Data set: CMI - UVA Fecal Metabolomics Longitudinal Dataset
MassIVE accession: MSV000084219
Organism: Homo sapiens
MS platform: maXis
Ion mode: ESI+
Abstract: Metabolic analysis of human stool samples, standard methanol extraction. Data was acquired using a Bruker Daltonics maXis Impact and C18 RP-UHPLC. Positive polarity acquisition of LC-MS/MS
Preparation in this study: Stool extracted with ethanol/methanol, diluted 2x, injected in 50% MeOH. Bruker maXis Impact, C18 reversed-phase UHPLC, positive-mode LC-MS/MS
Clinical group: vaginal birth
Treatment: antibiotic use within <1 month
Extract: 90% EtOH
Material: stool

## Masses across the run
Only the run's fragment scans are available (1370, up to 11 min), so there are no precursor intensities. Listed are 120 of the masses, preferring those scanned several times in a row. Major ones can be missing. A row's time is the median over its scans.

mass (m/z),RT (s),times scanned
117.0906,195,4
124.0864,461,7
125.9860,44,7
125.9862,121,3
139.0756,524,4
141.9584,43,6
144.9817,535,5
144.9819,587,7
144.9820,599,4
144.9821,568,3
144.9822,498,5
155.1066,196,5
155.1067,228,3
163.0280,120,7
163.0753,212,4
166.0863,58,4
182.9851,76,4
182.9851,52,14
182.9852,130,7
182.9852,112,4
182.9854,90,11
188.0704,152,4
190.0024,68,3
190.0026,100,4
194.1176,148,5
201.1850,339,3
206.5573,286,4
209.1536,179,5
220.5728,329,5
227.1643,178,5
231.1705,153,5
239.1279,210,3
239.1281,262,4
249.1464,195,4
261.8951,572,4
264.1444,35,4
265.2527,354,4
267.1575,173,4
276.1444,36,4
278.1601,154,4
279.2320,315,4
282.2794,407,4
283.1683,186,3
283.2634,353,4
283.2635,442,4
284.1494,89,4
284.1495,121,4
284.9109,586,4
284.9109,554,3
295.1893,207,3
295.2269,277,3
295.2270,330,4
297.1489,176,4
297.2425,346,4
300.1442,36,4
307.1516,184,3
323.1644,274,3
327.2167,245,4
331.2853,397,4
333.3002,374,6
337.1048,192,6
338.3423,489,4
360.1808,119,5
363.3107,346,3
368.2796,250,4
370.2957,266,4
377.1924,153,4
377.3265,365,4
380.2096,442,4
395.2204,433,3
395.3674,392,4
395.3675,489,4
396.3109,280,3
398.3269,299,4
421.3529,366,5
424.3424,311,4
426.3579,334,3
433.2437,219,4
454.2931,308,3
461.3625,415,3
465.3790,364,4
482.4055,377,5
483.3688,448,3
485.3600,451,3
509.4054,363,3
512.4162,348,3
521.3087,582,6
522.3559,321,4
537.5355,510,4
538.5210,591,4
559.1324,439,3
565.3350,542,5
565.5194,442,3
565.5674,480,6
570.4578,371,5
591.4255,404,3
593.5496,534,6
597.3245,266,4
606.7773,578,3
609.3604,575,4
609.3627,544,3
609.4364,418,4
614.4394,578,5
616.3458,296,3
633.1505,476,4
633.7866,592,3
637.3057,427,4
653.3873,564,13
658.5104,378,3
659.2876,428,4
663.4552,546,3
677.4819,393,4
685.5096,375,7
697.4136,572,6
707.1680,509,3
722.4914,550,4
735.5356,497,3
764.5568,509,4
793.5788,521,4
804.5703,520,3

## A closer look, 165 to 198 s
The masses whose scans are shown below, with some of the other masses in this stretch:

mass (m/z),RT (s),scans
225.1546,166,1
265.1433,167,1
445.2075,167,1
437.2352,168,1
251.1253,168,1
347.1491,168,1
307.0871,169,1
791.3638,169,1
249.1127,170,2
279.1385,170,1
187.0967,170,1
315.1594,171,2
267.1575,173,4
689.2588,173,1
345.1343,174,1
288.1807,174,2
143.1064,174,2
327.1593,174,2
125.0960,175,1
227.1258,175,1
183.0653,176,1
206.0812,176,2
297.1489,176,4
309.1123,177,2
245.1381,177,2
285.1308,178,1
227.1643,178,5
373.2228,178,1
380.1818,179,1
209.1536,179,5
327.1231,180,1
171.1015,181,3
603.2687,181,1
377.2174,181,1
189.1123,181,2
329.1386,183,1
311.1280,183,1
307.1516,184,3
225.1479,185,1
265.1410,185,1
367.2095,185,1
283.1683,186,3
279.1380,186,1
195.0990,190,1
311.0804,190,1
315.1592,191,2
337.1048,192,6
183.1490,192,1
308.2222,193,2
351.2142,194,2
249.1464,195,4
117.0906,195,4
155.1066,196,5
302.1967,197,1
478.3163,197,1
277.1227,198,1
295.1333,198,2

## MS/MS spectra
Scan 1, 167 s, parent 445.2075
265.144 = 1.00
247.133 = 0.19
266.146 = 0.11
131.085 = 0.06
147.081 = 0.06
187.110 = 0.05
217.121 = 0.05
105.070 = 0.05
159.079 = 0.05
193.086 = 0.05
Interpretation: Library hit: CC(C=CC1(O)C2(C)COC1(C)CC(OC1OC(CO)C(O)C(O)C1O)C2)=CC(=O)O; C21H32O10; [M+H]+. Stereochemistry is not determined. Compound class: Lipids and lipid-like molecules > Prenol lipids.
Fragment ions:
m/z 105.070 C8H9+
m/z 131.085 C10H11+
m/z 147.081 C10H11O+
m/z 193.086 C11H13O3+
m/z 217.121 C14H17O2+
m/z 247.133 C15H19O3+ (C6H14O7 lost)

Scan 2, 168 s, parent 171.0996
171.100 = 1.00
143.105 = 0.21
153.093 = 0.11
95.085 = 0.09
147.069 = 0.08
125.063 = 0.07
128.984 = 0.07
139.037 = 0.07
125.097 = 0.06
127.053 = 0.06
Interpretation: Neutral losses: CO to 143.105. By mass alone: 95.085 C7H11+. Formula: undetermined. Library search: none.

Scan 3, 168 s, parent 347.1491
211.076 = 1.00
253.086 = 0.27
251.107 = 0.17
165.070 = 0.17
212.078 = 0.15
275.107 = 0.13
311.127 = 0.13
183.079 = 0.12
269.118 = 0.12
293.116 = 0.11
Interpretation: Likely formula C19H22O6 ([M+H]+, ion C19H23O6+). Confidence 0.93.
Candidates for C19H22O6 [M+H]+, with the chance of each:
Oc1ccc2cc1-c1cc(ccc1O)CC(O)C(O)CC(O)C(O)C2, p=0.35
Oc1ccc2cc1-c1cc(ccc1O)CC(O)C(O)C(O)CC(O)C2, p=0.11
something else, p=0.54
Fragment ions:
m/z 165.070 C13H9+ (C6H14O6 lost)
m/z 183.079 C13H11O+ (C6H12O5 lost)
m/z 211.076 C14H11O2+ (C5H12O4 lost)
m/z 251.107 C17H15O2+
m/z 253.086 C16H13O3+
m/z 275.107 C19H15O2+
m/z 293.116 C19H17O3+ (3 H2O lost)
m/z 311.127 C19H19O4+ (2 H2O lost)

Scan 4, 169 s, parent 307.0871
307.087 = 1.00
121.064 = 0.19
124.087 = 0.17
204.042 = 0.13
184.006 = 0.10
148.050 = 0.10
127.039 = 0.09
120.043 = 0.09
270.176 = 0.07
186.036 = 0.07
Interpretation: Formula candidates: C13H15N4O3S+, score 0.08. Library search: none.

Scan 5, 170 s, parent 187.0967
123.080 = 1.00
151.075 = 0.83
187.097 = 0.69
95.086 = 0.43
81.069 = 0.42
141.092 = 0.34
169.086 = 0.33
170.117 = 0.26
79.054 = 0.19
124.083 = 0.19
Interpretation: Likely formula C9H14O4 ([M+H]+, ion C9H15O4+). Confidence 0.86.
Fragment ions:
m/z 79.054 C6H7+ (C3H8O4 lost)
m/z 81.069 C6H9+ (C3H6O4 lost)
m/z 95.086 C7H11+ (C2H4O4 lost)
m/z 123.080 C8H11O+ (CH2O2 + H2O lost)
m/z 151.075 C9H11O2+ (2 H2O lost)
m/z 169.086 C9H13O3+ (H2O lost)
m/z 187.097 C9H15O4+ precursor

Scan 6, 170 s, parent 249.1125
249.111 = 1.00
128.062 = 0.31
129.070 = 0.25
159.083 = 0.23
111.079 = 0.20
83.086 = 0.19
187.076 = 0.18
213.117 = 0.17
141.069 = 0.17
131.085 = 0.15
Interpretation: Tentative composition C14H17O4+.

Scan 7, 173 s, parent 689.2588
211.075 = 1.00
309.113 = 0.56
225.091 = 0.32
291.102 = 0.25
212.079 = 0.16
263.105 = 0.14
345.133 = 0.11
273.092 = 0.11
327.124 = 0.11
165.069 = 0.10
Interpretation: Composition C38H41O12+; not identified further. Confidence 0.95.
Candidates for C19H20O6 [2M+H]+, with the chance of each:
carpinontriol B, O=C1CCc2ccc(O)c(c2)-c2cc(ccc2O)CC(O)C(O)C1O, p=0.27
Carpinontriol A, O=C1CC(O)C(O)Cc2ccc(O)c(c2)-c2cc(ccc2O)CC1O, p=0.15
O=C1CC(O)Cc2ccc(O)c(c2)-c2cc(ccc2O)CC(O)C1O, p=0.04
something else, p=0.54
Fragment ions:
m/z 165.069 C13H9+
m/z 211.075 C14H11O2+
m/z 225.091 C15H13O2+
m/z 263.105 C18H15O2+
m/z 291.102 C19H15O3+
m/z 309.113 C19H17O4+
m/z 345.133 C19H21O6+

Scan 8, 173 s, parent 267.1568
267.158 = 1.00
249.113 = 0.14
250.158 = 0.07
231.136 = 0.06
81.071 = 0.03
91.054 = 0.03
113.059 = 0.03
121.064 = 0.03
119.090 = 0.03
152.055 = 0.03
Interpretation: Neutral losses: 2 H2O to 231.136. Formula: undetermined. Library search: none.

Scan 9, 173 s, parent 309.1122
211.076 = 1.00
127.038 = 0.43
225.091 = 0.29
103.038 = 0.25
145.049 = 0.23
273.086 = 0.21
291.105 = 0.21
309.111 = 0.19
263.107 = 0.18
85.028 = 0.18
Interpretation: Neutral losses: CH2O2 to 263.107. Formula candidates: C19H17O4+, score 0.96. Assuming C19H17O4+: peaks explained: 263.107 C18H15O2+, 225.091 C15H13O2+, 211.076 C14H11O2+, 145.049 C6H9O4+, 127.038 C6H7O3+, 85.028 C4H5O2+. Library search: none.

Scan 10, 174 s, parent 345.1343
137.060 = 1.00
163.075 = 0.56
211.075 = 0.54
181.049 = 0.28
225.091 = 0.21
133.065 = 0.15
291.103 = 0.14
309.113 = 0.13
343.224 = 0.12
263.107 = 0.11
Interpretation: Tentative composition C19H21O6+. Confidence 0.59.
Fragment ions:
m/z 133.065 C9H9O+
m/z 137.060 C8H9O2+
m/z 163.075 C10H11O2+ (C9H10O4 lost)
m/z 181.049 C9H9O4+ (C10H12O2 lost)
m/z 211.075 C14H11O2+ (C5H10O4 lost)
m/z 225.091 C15H13O2+ (C4H8O4 lost)
m/z 309.113 C19H17O4+ (2 H2O lost)

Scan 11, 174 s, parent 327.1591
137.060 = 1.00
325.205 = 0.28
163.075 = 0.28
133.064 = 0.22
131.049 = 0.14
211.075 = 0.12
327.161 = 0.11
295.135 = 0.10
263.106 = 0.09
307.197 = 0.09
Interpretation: Tentatively Secoisolariciresinol, COc1cc(CC(CO)C(CO)Cc2ccc(O)c(OC)c2)ccc1O (C20H26O6, [M+H-2H2O]+). Confidence 0.59.
Candidates, with the chance of each:
Secoisolariciresinol, COc1cc(CC(CO)C(CO)Cc2ccc(O)c(OC)c2)ccc1O as [M+H-2H2O]+, p=0.59
3,4-Divanillyltetrahydrofuran, COc1cc(CC2COCC2Cc2ccc(O)c(OC)c2)ccc1O as [M+H-H2O]+, p=0.05
CC=Cc1cc(OC)c2c(c1)C(C)C(c1ccc(O)c(OC)c1)O2 as [M+H]+, p=0.04
something else, p=0.32
Fragment ions:
m/z 131.049 C9H7O+ (C11H16O3 lost)
m/z 133.064 C9H9O+ (C11H14O3 lost)
m/z 137.060 C8H9O2+ (C12H14O2 lost)
m/z 163.075 C10H11O2+ (C10H12O2 lost)
m/z 211.075 C14H11O2+ (C6H12O2 lost)
m/z 263.106 C18H15O2+
m/z 327.161 C20H23O4+ precursor

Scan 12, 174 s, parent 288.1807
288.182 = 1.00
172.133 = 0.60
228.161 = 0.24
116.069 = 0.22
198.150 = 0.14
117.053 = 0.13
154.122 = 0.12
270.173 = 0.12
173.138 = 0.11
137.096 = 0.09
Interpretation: Composition C14H26NO5+; not identified further. This scan alone may not settle the call.

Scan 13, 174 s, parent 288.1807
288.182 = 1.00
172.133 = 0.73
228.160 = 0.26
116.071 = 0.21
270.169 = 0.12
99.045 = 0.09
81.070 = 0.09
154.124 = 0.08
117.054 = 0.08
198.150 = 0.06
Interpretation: Composition C14H26NO5+; not identified further. Confidence 0.99.
Fragment ions:
m/z 81.070 C6H9+
m/z 99.045 C5H7O2+ (C9H19NO3 lost)
m/z 117.054 C5H9O3+ (C9H17NO2 lost)
m/z 172.133 C9H18NO2+ (C5H8O3 lost)
m/z 228.160 C12H22NO3+ (C2H4O2 lost)
m/z 270.169 C14H24NO4+ (H2O lost)
m/z 288.182 C14H26NO5+ precursor

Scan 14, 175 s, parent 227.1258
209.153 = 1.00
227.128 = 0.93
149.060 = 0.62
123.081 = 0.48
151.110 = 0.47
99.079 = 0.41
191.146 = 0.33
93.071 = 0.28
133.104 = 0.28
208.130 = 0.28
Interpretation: Formula: undetermined. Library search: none.

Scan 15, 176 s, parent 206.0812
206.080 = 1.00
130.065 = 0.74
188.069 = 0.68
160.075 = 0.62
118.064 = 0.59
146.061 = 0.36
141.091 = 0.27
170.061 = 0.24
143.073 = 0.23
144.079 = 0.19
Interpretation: Composition C11H12NO3+; not identified further. This scan alone may not settle the call.

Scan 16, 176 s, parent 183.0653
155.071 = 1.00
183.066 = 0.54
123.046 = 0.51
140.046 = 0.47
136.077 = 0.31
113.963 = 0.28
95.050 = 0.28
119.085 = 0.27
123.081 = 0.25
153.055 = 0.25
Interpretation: Neutral losses: CO to 155.071, CH2O to 153.055. By mass alone: 153.055 C8H9O3+, 95.050 C6H7O+. Formula: undetermined. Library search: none.

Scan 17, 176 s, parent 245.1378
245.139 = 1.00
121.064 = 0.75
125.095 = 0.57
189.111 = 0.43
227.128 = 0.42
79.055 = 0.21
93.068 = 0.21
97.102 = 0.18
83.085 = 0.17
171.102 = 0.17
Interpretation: Tentative composition C12H21O5+. This scan alone may not settle the call. Confidence 0.88.
Fragment ions:
m/z 79.055 C6H7+ (C6H14O5 lost)
m/z 83.085 C6H11+ (C6H10O5 lost)
m/z 121.064 C8H9O+
m/z 125.095 C8H13O+ (C4H8O4 lost)
m/z 171.102 C9H15O3+ (C3H6O2 lost)
m/z 189.111 C9H17O4+ (C3H4O lost)
m/z 227.128 C12H19O4+ (H2O lost)
m/z 245.139 C12H21O5+ precursor

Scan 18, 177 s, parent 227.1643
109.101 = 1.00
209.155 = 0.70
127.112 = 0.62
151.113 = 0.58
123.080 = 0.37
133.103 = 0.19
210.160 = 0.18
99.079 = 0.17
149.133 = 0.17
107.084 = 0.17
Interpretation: Likely formula C13H22O3 ([M+H]+, ion C13H23O3+). This scan alone may not settle the call. Confidence 0.90.
Fragment ions:
m/z 107.084 C8H11+ (C5H12O3 lost)
m/z 109.101 C8H13+ (C5H10O3 lost)
m/z 123.080 C8H11O+ (C5H12O2 lost)
m/z 127.112 C8H15O+ (C5H8O2 lost)

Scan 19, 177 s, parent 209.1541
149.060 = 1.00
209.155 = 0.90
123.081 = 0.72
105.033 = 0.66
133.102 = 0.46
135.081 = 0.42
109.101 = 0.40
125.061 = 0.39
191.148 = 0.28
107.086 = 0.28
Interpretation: Elutes with scan 18, and together they fit one molecule, C13H22O3, as [M+H]+ there and [M+H-H2O]+ here. From this scan alone: By mass alone: 133.102 C10H13+, 109.101 C8H13+, 107.086 C8H11+. Formula: undetermined. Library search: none.

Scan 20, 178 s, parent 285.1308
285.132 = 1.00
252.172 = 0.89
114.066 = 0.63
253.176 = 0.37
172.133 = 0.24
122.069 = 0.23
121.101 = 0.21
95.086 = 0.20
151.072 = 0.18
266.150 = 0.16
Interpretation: By mass alone: 121.101 C9H13+, 114.066 C4H8N3O+. Formula: undetermined. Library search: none.

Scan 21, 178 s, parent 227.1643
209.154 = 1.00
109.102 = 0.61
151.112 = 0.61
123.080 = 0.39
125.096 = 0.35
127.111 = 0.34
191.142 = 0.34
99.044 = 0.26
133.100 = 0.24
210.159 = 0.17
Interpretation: Likely formula C13H22O3 ([M+H]+, ion C13H23O3+). Confidence 0.90.
Candidates for C13H22O3 [M+H]+, with the chance of each:
6,6-dimethyl-2,5,10-undecanetrione, CC(=O)CCCC(C)(C)C(=O)CCC(C)=O, p=0.19
something else, p=0.81
Fragment ions:
m/z 99.044 C5H7O2+ (C8H16O lost)
m/z 109.102 C8H13+ (C5H10O3 lost)
m/z 123.080 C8H11O+ (C5H12O2 lost)
m/z 125.096 C8H13O+ (C5H10O2 lost)
m/z 127.111 C8H15O+ (C5H8O2 lost)
m/z 151.112 C10H15O+ (C3H8O2 lost)
m/z 191.142 C13H19O+ (2 H2O lost)
m/z 209.154 C13H21O2+ (H2O lost)

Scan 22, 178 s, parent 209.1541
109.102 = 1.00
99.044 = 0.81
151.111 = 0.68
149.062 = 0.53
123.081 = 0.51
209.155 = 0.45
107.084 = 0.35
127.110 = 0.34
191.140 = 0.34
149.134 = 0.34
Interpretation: Elutes with scan 18, and the two masses fit one molecule, C13H22O3, as [M+H]+ there and [M+H-H2O]+ here. So this ion is probably C13H21O2+.

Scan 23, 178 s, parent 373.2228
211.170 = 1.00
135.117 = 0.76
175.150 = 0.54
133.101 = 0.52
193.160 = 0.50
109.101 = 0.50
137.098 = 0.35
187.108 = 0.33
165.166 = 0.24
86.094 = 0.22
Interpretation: Likely formula C19H32O7 ([M+H]+, ion C19H33O7+).

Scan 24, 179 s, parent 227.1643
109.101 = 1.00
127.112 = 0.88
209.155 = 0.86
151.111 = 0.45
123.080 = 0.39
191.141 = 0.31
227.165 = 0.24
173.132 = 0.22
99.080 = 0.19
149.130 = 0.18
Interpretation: Likely formula C13H22O3 ([M+H]+, ion C13H23O3+). Confidence 0.90.
Candidates for C13H22O3 [M+H]+, with the chance of each:
6,6-dimethyl-2,5,10-undecanetrione, CC(=O)CCCC(C)(C)C(=O)CCC(C)=O, p=0.19
something else, p=0.81
Fragment ions:
m/z 99.080 C6H11O+ (C7H12O2 lost)
m/z 109.101 C8H13+ (C5H10O3 lost)
m/z 123.080 C8H11O+ (C5H12O2 lost)
m/z 127.112 C8H15O+ (C5H8O2 lost)
m/z 151.111 C10H15O+ (C3H8O2 lost)
m/z 173.132 C13H17+ (3 H2O lost)
m/z 227.165 C13H23O3+ precursor

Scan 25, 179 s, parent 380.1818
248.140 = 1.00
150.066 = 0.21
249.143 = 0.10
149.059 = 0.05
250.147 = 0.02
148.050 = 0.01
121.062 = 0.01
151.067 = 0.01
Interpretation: [M+H]+ of C18H25N3O6, probably CCCCCC(=O)Cc1cnc2ccn(C3OC(CO)C(O)C3O)c(=O)n12. Confidence 0.76. Class: Pyrimidine nucleosides.
Candidates for C18H25N3O6 [M+H]+, with the chance of each:
CCCCCC(=O)Cc1cnc2ccn(C3OC(CO)C(O)C3O)c(=O)n12, p=0.76
something else, p=0.24
Fragment ions:
m/z 149.059 C9H9O2+
m/z 150.066 C7H8N3O+
m/z 248.140 C13H18N3O2+ (*n1ccc2ncc(CC(=O)CCCCC)n2c1=O)

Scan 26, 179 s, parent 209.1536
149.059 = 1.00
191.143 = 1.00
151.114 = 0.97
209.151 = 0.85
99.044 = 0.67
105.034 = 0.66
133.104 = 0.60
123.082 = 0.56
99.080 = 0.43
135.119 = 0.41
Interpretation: Comes out with scan 18, and the two masses fit one molecule, C13H22O3, as [M+H]+ there and [M+H-H2O]+ here. From this scan alone: Neutral losses: H2O to 191.143. Formula: undetermined. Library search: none.

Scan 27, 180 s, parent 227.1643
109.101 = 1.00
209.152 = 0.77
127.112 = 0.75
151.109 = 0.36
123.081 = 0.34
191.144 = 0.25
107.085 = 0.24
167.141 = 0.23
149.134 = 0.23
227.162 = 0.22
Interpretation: Likely formula C13H22O3 ([M+H]+, ion C13H23O3+). Confidence 0.92.
Fragment ions:
m/z 107.085 C8H11+ (C5H12O3 lost)
m/z 109.101 C8H13+ (C5H10O3 lost)
m/z 123.081 C8H11O+ (C5H12O2 lost)
m/z 127.112 C8H15O+ (C5H8O2 lost)
m/z 227.162 C13H23O3+ precursor

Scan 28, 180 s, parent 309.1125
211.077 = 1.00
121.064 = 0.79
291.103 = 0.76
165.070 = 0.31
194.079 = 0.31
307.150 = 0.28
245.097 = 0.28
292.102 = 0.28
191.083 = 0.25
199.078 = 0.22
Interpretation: Tentative composition C19H17O4+. May be an in-source fragment.

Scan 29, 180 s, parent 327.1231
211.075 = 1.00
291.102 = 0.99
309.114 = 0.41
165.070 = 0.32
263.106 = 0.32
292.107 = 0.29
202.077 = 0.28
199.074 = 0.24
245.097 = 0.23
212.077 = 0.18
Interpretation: Tentative composition C19H19O5+. Another ion of the same compound would help confirm this. Confidence 0.78.
Fragment ions:
m/z 165.070 C13H9+ (C6H10O5 lost)
m/z 202.077 C16H10+•
m/z 211.075 C14H11O2+ (C5H8O3 lost)
m/z 263.106 C18H15O2+ (CH2O2 + H2O lost)
m/z 291.102 C19H15O3+ (2 H2O lost)

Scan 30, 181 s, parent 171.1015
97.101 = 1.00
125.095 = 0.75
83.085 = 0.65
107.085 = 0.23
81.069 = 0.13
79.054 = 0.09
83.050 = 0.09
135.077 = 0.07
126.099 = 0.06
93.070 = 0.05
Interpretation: Composition C9H15O3+; not identified further. Confidence 1.00.
Fragment ions:
m/z 79.054 C6H7+ (C3H8O3 lost)
m/z 81.069 C6H9+ (C3H6O3 lost)
m/z 83.050 C5H7O+ (C4H8O2 lost)
m/z 83.085 C6H11+ (C3H4O3 lost)
m/z 93.070 C7H9+ (C2H6O3 lost)
m/z 97.101 C7H13+ (C2H2O3 lost)
m/z 107.085 C8H11+ (CH2O2 + H2O lost)
m/z 125.095 C8H13O+ (CH2O2 lost)

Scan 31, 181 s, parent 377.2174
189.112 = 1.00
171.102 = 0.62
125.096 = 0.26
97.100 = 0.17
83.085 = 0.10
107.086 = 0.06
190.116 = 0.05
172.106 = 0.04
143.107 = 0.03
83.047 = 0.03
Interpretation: Composition C18H33O8+; not identified further. Confidence 1.00. Class: Fatty Acyls.
Fragment ions:
m/z 83.085 C6H11+
m/z 107.086 C8H11+
m/z 125.096 C8H13O+
m/z 171.102 C9H15O3+
m/z 189.112 C9H17O4+ (C9H16O4 lost)

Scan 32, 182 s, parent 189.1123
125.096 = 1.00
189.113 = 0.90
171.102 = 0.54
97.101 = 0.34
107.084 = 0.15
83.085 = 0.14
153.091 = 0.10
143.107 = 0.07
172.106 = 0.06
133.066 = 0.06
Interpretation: C9H16O4, seen as [M+H]+. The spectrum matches Azelaic acid, O=C(O)CCCCCCCC(=O)O (MSI level 2). Class: Lipids and lipid-like molecules > Fatty Acyls.
Fragment ions:
m/z 83.085 C6H11+ (C3H6O4 lost)
m/z 97.101 C7H13+ (C2H4O4 lost)
m/z 107.084 C8H11+
m/z 125.096 C8H13O+ (CH2O2 + H2O lost)
m/z 143.107 C8H15O2+ (CH2O2 lost)
m/z 153.091 C9H13O2+ (2 H2O lost)
m/z 171.102 C9H15O3+ (H2O lost)
m/z 189.113 C9H17O4+ precursor

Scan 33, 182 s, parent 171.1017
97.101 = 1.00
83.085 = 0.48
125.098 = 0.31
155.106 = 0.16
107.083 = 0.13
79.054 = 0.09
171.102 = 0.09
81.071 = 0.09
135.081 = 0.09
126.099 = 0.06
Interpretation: Appears at about the same time as scan 32, and together they fit one molecule, C9H16O4, as [M+H]+ there and [M+H-H2O]+ here. That would make the ion C9H15O3+.
Candidates for C9H14O3 [M+H]+, with the chance of each:
3-butyl-3-methyloxolane-2,5-dione, CCCCC1(C)CC(=O)OC1=O, p=0.06
4-butyloxane-2,6-dione, CCCCC1CC(=O)OC(=O)C1, p=0.04
something else, p=0.90
Fragment ions:
m/z 79.054 C6H7+ (C3H8O3 lost)
m/z 83.085 C6H11+ (C3H4O3 lost)
m/z 97.101 C7H13+ (C2H2O3 lost)
m/z 135.081 C9H11O+ (2 H2O lost)
m/z 171.102 C9H15O3+ precursor

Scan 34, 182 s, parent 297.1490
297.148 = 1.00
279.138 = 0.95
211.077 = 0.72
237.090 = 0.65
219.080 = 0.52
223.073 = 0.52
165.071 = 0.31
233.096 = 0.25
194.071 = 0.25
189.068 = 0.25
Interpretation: Likely formula C19H20O3 ([M+H]+, ion C19H21O3+). Confidence 0.82.
Fragment ions:
m/z 219.080 C16H11O+
m/z 233.096 C17H13O+
m/z 237.090 C16H13O2+ (C3H8O lost)
m/z 279.138 C19H19O2+ (H2O lost)
m/z 297.148 C19H21O3+ precursor

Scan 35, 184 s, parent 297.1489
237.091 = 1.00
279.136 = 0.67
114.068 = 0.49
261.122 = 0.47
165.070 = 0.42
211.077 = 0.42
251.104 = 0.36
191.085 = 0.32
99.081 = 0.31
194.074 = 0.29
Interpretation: Composition C19H21O3+; not identified further.

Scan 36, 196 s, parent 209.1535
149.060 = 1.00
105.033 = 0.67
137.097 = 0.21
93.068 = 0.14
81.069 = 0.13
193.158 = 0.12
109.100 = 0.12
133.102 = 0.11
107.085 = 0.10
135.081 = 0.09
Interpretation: This mass peaks at the same time as that of scan 18, and the two masses fit one molecule, C13H22O3, as [M+H]+ there and [M+H-H2O]+ here. That would make the ion C13H21O2+.
Candidates for C13H20O2 [M+H]+, with the chance of each:
CC(=O)C=CC12OC1(C)CCCC2(C)C, p=0.25
CC1=CC(=O)CC(C)(C)C1C=CC(C)O, p=0.08
Carvyl propionate, C=C(C)C1CC=C(C)C(OC(=O)CC)C1, p=0.04
something else, p=0.63
Fragment ions:
m/z 81.069 C6H9+ (C7H12O2 lost)
m/z 105.033 C7H5O+
m/z 107.085 C8H11+ (C5H10O2 lost)
m/z 109.100 C8H13+ (C5H8O2 lost)
m/z 133.102 C10H13+ (C3H8O2 lost)
m/z 135.081 C9H11O+ (C4H10O lost)
m/z 137.097 C9H13O+ (C4H8O lost)

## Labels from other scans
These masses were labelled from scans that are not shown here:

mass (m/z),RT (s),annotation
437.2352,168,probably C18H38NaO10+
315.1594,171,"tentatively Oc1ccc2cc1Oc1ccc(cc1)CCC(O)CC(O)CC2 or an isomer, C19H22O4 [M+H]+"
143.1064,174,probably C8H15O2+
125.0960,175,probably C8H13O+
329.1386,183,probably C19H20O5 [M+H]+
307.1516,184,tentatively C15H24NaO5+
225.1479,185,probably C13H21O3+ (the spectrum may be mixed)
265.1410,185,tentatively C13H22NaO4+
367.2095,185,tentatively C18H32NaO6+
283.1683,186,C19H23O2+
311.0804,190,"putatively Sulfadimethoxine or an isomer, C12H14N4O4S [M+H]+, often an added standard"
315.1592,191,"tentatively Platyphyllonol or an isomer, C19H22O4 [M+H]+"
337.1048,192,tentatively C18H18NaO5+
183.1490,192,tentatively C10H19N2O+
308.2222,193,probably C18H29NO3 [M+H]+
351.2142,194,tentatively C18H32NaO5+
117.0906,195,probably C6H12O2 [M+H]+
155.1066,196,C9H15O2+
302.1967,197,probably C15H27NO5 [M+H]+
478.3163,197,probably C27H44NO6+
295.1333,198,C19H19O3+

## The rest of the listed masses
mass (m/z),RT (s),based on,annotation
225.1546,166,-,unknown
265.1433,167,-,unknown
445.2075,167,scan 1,"putatively CC(C=CC1(O)C2(C)COC1(C)CC(OC1OC(CO)C(O)C(O)C1O)C2)=CC(=O)O or an isomer, C21H32O10 [M+H]+"
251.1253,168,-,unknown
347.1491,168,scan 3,probably C19H22O6 [M+H]+
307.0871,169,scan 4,unknown
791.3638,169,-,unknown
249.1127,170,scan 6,tentatively C14H17O4+
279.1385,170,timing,probably [M+H-2H2O]+ of the molecule that gives 315.1594 (tentatively Oc1ccc2cc1Oc1ccc(cc1)CCC(O)CC(O)CC2 or an isomer)
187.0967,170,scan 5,probably C9H14O4 [M+H]+
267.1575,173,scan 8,unknown
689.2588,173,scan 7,C38H41O12+
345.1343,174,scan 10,tentatively C19H21O6+
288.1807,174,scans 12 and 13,probably C14H26NO5+
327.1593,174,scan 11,"tentatively Secoisolariciresinol, C20H26O6 [M+H-2H2O]+"
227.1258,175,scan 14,unknown
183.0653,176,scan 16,unknown
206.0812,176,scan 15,probably C11H12NO3+
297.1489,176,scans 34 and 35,probably C19H20O3 [M+H]+
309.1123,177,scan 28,tentatively C19H17O4+
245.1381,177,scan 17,tentatively C12H21O5+
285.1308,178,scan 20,unknown
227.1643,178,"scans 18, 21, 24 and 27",probably C13H22O3 [M+H]+
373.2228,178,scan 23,probably C19H32O7 [M+H]+
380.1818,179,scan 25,"likely CCCCCC(=O)Cc1cnc2ccn(C3OC(CO)C(O)C3O)c(=O)n12, C18H25N3O6 [M+H]+"
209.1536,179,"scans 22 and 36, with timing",probably [M+H-H2O]+ of the molecule that gives 227.1643 (C13H22O3)
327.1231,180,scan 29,tentatively C19H19O5+
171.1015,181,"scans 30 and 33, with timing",probably [M+H-H2O]+ of the molecule that gives 189.1123 (putatively Azelaic acid)
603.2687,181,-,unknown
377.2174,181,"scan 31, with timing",probably [2M+H]+ of the molecule that gives 189.1123 (putatively Azelaic acid)
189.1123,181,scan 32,"putatively Azelaic acid, C9H16O4 [M+H]+"
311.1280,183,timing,probably [M+H-H2O]+ of the molecule that gives 329.1386 (C19H20O5)
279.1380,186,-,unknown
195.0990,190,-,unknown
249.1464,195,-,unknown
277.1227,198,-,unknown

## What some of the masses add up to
- At 171 s, 2 masses probably come from one molecule, tentatively Oc1ccc2cc1Oc1ccc(cc1)CCC(O)CC(O)CC2 or an isomer (C19H22O4): 315.1594 [M+H]+ and 279.1385 [M+H-2H2O]+.
- At 178 s, 2 masses probably come from one molecule, C13H22O3: 227.1643 [M+H]+ and 209.1536 [M+H-H2O]+.
- At 181 s, 3 masses probably come from one molecule, putatively Azelaic acid (C9H16O4): 189.1123 [M+H]+, 171.1015 [M+H-H2O]+ and 377.2174 [2M+H]+.
- At 183 s, 2 masses probably come from one molecule, C19H20O5: 329.1386 [M+H]+ and 311.1280 [M+H-H2O]+.